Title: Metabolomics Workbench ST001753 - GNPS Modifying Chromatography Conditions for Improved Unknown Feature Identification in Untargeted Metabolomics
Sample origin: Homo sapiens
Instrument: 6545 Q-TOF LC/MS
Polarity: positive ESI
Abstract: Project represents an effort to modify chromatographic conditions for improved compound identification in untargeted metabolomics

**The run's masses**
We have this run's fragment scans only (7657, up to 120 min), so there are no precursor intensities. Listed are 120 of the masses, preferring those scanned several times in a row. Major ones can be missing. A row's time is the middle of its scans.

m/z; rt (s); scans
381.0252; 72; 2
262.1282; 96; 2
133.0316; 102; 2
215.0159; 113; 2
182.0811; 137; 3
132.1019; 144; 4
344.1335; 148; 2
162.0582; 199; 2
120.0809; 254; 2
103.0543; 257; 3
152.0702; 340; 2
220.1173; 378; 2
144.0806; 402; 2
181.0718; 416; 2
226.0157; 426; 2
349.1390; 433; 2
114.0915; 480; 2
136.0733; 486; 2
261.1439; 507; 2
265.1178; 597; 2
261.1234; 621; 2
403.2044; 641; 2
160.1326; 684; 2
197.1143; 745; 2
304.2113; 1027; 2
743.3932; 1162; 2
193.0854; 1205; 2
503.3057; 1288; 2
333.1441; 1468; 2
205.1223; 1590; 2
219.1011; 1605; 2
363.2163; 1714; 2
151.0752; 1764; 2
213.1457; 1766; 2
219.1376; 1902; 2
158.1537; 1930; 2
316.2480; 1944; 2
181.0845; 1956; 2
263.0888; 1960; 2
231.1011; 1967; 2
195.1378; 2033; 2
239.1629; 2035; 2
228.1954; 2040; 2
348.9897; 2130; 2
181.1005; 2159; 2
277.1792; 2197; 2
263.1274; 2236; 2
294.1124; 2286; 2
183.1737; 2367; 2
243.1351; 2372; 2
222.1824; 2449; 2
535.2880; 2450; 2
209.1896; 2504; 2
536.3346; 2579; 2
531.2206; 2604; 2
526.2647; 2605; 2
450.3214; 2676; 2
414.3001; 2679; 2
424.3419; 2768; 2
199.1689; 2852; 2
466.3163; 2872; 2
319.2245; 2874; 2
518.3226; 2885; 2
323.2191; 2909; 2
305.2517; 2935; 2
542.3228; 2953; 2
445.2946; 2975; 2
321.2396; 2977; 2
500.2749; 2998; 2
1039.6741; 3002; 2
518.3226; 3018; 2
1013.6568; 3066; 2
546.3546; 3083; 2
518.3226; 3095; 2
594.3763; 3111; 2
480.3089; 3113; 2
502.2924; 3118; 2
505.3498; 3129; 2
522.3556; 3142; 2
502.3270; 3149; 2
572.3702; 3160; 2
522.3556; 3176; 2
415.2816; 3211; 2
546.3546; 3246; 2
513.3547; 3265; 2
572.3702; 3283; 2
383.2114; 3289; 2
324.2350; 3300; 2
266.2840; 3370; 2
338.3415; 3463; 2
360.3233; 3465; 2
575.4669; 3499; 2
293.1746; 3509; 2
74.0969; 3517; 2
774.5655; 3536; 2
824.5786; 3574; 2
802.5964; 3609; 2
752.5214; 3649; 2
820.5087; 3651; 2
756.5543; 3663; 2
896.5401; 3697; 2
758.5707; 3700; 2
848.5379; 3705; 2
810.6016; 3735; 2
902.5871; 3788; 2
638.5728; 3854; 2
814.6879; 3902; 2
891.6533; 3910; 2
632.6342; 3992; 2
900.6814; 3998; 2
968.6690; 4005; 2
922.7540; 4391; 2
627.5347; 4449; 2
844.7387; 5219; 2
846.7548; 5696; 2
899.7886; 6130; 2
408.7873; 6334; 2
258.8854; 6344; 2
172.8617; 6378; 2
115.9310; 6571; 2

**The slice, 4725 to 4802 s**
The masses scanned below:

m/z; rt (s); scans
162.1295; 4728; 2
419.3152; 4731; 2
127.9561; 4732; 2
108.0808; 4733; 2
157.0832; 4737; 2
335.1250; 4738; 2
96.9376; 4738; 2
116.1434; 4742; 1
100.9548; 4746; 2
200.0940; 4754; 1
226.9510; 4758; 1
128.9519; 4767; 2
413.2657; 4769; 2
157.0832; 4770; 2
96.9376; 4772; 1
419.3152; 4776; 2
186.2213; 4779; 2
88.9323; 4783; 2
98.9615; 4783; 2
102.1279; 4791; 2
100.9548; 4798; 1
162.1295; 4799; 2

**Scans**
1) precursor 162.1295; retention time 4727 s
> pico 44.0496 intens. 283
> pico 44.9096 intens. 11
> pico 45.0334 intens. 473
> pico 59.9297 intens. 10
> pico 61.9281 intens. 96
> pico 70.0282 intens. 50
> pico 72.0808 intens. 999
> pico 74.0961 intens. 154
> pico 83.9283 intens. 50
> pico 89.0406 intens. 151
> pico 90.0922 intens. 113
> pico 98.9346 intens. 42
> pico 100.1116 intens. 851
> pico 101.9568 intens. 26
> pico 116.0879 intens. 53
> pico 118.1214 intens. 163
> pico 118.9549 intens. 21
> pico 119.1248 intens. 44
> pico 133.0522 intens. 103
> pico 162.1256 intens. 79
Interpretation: By mass alone: 100.1116 C6H14N+, 74.0961 C4H12N+, 72.0808 C4H10N+, 44.0496 C2H6N+.

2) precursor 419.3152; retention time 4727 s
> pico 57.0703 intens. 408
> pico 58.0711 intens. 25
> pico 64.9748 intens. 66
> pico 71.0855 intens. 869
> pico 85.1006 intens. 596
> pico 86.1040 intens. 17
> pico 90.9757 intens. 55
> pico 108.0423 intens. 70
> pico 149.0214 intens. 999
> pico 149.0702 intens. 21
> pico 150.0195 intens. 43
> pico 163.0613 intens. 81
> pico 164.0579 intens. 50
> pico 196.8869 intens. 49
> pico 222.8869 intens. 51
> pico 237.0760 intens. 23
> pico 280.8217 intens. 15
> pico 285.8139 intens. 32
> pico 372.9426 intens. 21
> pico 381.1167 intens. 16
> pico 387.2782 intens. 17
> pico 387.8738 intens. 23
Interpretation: Ion formula probably C26H43O4+. The call may need more than this one scan.
Peaks:
85.1006 C6H13+
71.0855 C5H11+
57.0703 C4H9+

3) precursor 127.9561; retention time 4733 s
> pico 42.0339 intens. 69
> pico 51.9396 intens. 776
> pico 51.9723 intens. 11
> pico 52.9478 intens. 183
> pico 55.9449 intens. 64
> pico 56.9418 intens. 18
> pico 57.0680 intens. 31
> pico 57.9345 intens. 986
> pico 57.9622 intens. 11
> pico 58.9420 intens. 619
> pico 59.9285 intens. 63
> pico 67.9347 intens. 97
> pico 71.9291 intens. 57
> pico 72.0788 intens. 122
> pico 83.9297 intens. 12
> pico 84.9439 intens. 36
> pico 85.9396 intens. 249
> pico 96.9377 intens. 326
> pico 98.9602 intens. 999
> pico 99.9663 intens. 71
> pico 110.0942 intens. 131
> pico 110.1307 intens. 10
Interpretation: Likely inorganic or metal-containing ion.

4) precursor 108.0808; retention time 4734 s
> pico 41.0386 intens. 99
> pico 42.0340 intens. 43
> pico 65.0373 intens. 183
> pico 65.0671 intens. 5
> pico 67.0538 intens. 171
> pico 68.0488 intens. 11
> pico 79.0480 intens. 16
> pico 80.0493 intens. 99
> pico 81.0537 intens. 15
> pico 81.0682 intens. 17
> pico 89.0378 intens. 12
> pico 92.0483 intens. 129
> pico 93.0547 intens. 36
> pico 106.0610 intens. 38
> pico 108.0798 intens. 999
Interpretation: Ion formula probably C7H10N+. The call may need more than this one scan.
Peaks:
108.0798 C7H10N+ precursor
92.0483 C6H6N+ (loss of CH4)
80.0493 C5H6N+ (loss of C2H4)
68.0488 C4H6N+ (loss of C3H4)
67.0538 C5H7+ (loss of C2H3N)
42.0340 C2H4N+ (loss of C5H6)
41.0386 C3H5+ (loss of C4H5N)

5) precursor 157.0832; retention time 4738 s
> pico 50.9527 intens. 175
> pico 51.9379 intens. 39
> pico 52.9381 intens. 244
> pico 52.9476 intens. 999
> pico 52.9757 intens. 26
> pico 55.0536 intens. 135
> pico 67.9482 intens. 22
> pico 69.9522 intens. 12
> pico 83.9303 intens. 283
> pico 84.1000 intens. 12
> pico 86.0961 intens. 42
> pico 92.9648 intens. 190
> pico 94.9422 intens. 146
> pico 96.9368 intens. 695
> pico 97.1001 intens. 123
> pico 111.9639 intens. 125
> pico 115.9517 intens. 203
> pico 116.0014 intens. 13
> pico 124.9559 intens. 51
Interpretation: Likely inorganic or metal-containing ion.

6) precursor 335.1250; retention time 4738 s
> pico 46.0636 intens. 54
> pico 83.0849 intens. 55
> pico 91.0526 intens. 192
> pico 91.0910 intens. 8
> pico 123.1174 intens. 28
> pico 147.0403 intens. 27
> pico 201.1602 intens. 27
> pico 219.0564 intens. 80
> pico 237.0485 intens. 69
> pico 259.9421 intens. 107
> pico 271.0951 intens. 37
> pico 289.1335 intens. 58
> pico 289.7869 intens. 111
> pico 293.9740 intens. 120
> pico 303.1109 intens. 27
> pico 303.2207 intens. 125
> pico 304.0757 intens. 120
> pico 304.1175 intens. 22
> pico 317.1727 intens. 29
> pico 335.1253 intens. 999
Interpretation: By mass alone: 123.1174 C9H15+, 83.0849 C6H11+.

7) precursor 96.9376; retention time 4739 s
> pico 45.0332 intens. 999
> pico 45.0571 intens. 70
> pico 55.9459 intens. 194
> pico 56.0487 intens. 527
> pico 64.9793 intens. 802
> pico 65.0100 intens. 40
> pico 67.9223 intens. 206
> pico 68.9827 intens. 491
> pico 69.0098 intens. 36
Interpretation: No confident match or formula.

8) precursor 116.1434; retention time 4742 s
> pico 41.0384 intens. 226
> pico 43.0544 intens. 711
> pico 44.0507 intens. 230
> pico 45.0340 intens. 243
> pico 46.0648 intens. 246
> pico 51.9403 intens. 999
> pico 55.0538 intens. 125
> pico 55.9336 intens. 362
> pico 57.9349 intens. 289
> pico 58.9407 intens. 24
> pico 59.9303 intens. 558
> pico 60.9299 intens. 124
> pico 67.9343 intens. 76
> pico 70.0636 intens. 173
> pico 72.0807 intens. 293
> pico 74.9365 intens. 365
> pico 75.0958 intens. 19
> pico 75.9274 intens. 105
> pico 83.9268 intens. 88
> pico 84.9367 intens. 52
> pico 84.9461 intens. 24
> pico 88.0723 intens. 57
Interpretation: Ion C7H18N+, likely [M+H]+ of C7H17N; structure open. Much of the strong signal is not assigned to this ion.

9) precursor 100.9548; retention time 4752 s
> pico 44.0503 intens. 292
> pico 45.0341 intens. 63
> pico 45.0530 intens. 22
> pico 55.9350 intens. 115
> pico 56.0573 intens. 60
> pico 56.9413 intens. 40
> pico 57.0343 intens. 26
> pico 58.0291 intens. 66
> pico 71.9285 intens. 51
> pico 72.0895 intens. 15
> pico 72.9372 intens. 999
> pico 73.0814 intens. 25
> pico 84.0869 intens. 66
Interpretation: Unknown.

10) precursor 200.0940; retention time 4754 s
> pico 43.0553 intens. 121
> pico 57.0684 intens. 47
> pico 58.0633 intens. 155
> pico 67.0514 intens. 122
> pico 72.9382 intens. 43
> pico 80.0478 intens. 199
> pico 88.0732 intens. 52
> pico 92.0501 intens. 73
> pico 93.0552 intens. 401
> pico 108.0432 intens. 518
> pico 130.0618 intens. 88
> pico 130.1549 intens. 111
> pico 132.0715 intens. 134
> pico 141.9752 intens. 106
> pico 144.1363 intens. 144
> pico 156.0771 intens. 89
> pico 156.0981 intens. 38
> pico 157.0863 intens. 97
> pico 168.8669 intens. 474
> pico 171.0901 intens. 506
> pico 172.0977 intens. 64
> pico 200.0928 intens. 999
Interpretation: By mass alone: 157.0863 C8H13O3+, 93.0552 C3H9O3+, 92.0501 C6H6N+.

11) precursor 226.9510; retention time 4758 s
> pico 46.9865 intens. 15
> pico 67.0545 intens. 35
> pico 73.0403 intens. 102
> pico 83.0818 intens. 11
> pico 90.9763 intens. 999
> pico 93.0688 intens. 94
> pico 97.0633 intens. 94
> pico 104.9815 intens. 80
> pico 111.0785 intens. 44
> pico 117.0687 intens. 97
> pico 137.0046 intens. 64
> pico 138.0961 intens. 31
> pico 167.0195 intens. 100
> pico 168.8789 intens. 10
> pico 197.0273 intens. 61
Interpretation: Not annotated.

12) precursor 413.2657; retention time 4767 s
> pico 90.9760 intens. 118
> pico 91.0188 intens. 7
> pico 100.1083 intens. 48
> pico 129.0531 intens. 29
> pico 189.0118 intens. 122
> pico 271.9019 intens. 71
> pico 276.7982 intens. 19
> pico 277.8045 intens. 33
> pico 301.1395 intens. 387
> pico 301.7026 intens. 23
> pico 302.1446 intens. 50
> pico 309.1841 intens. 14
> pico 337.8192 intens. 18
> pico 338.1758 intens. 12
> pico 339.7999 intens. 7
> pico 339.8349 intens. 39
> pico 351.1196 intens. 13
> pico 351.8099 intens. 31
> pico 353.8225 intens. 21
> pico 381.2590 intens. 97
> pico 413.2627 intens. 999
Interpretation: Tentatively Dioctyl Phthalate, CCCCCCCCOC(=O)c1ccccc1C(=O)OCCCCCCCC or a related isomer (C24H38O4, [M+Na]+).

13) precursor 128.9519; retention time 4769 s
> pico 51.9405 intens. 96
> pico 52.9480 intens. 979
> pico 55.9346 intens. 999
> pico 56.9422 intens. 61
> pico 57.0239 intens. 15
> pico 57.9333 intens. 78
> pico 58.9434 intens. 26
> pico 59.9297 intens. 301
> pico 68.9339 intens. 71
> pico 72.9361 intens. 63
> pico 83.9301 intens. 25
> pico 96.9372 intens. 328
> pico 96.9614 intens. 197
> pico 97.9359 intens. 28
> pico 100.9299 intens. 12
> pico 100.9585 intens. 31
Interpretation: Likely inorganic or metal-containing ion.

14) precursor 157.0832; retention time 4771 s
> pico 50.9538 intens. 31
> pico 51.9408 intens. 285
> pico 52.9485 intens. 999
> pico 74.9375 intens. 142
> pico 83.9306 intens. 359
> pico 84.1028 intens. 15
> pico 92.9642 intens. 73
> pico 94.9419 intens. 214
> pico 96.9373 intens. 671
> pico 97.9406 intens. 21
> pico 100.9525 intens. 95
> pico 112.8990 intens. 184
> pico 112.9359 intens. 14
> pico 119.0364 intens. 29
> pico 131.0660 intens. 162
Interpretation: Likely inorganic or metal-containing ion.

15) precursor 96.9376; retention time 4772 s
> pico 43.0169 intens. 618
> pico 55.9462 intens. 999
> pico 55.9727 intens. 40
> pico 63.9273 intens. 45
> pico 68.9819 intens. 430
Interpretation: Likely inorganic or metal-containing ion.

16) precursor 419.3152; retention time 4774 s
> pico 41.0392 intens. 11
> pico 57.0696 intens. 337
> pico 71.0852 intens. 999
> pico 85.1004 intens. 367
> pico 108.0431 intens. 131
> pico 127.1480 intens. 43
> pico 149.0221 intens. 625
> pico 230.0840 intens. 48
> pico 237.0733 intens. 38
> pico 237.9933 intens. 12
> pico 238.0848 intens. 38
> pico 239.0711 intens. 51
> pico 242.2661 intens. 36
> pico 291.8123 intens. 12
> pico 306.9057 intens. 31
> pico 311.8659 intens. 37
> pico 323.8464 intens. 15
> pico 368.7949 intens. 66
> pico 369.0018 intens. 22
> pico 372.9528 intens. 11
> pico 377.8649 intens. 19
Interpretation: Ion formula probably C26H43O4+. The call may need more than this one scan.
Peaks:
149.0221 C8H5O3+
127.1480 C9H19+
85.1004 C6H13+
71.0852 C5H11+
57.0696 C4H9+

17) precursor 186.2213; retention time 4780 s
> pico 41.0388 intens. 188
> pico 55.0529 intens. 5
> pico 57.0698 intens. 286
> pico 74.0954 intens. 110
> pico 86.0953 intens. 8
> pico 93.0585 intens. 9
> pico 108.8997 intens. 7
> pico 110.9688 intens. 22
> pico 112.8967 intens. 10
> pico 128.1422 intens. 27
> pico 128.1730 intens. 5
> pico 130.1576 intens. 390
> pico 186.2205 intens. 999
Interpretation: Composition C12H28N+; not identified further. Class: Organonitrogen compounds.
Peaks:
186.2205 C12H28N+ precursor
128.1422 C8H18N+ (loss of C4H10)
74.0954 C4H12N+ (loss of C8H16)
57.0698 C4H9+ (loss of C8H19N)
41.0388 C3H5+

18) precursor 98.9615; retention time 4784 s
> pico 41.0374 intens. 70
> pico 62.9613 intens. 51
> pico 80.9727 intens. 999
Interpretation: Likely inorganic or metal-containing ion. A better scan would help confirm this.

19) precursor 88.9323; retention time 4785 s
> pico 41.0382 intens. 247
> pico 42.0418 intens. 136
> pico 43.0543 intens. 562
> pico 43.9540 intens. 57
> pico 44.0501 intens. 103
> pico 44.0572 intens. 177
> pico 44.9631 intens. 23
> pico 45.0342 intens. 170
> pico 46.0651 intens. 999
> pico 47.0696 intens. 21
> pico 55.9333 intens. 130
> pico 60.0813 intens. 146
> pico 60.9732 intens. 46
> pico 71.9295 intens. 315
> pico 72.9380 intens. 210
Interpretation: Probably not a sample metabolite as such: iron adduct ion, FeHO2+.

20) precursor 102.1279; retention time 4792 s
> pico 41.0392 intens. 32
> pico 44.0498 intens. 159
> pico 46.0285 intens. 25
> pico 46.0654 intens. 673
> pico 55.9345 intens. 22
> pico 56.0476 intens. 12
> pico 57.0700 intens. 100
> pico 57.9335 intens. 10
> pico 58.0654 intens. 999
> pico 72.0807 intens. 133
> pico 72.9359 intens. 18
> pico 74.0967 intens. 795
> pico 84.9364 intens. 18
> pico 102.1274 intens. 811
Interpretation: Tentatively Triethylamine, CCN(CC)CC or a related isomer (C6H15N, [M+H]+). Class: Organonitrogen compounds.
Peaks:
102.1274 C6H16N+ precursor
74.0967 C4H12N+ (loss of C2H4)
72.0807 C4H10N+ (loss of C2H6)
58.0654 C3H8N+ (loss of C3H8)
57.0700 C4H9+ (loss of C2H7N)
46.0654 C2H8N+ (loss of C4H8)
44.0498 C2H6N+ (loss of C4H10)
Chance of each structure for C6H15N [M+H]+:
Triethylamine, CCN(CC)CC, p=0.48
something else, p=0.52

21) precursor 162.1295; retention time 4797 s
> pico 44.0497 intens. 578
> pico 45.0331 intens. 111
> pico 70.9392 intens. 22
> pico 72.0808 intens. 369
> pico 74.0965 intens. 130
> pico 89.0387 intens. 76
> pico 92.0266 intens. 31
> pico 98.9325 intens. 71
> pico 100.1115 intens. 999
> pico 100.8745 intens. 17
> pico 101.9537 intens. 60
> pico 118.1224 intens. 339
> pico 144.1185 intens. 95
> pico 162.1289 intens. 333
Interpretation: By mass alone: 100.1115 C6H14N+, 89.0387 C7H5+, 74.0965 C4H12N+, 72.0808 C4H10N+, 44.0497 C2H6N+.

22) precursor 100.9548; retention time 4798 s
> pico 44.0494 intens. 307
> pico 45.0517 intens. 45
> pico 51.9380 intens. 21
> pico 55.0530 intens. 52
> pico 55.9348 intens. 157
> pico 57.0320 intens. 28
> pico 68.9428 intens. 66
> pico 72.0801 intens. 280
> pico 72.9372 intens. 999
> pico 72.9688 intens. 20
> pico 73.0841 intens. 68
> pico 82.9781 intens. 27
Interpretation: No annotation.

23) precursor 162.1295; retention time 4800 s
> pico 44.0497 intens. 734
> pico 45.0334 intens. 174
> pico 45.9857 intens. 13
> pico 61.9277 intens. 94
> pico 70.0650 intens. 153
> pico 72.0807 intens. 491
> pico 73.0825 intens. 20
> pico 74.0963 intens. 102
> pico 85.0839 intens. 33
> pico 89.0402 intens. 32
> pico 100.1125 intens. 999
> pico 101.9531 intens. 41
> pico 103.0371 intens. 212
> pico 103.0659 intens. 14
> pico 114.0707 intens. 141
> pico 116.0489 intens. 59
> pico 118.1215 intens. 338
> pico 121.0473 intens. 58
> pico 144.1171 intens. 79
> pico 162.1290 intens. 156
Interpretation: By mass alone: 74.0963 C4H12N+, 72.0807 C4H10N+, 70.0650 C4H8N+, 44.0497 C2H6N+. Commonly read as 70.0650 (proline immonium), though other structures fit.

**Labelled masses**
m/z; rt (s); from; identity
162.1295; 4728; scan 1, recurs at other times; unlabelled (perhaps background, or a peak's tail)
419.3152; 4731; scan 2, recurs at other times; tentatively C26H43O4+ (perhaps background, or a peak's tail)
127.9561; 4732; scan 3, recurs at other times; probably an inorganic or metal-containing ion (perhaps background, or a peak's tail)
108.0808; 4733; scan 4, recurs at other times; tentatively C7H10N+ (perhaps background, or a peak's tail)
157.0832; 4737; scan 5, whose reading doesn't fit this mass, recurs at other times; unlabelled (perhaps background, or a peak's tail)
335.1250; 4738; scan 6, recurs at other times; unlabelled (perhaps background, or a peak's tail)
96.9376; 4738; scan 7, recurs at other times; unlabelled (perhaps background, or a peak's tail)
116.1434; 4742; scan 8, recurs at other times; probably C7H17N [M+H]+ (the spectrum may be mixed) (perhaps background, or a peak's tail)
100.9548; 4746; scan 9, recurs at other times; unlabelled (perhaps background, or a peak's tail)
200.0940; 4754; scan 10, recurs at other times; unlabelled (perhaps background, or a peak's tail)
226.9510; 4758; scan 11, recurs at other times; unlabelled (perhaps background, or a peak's tail)
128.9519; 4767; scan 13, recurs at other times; probably an inorganic or metal-containing ion (perhaps background, or a peak's tail)
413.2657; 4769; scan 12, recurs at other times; tentatively Dioctyl Phthalate or an isomer, C24H38O4 [M+Na]+, usually a lab contaminant (perhaps background, or a peak's tail)
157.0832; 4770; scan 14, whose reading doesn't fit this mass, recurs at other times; unlabelled (perhaps background, or a peak's tail)
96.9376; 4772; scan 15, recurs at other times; probably an inorganic or metal-containing ion (perhaps background, or a peak's tail)
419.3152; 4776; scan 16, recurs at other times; tentatively C26H43O4+ (perhaps background, or a peak's tail)
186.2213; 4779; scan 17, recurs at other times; C12H28N+ (perhaps background, or a peak's tail)
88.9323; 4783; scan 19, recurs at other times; probably an iron adduct ion (perhaps background, or a peak's tail)
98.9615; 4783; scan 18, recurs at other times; probably an inorganic or metal-containing ion (perhaps background, or a peak's tail)
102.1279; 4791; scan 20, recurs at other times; tentatively Triethylamine or an isomer, C6H15N [M+H]+, usually a lab contaminant (perhaps background, or a peak's tail)
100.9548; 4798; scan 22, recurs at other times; unlabelled (perhaps background, or a peak's tail)
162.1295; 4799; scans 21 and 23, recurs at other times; unlabelled (perhaps background, or a peak's tail)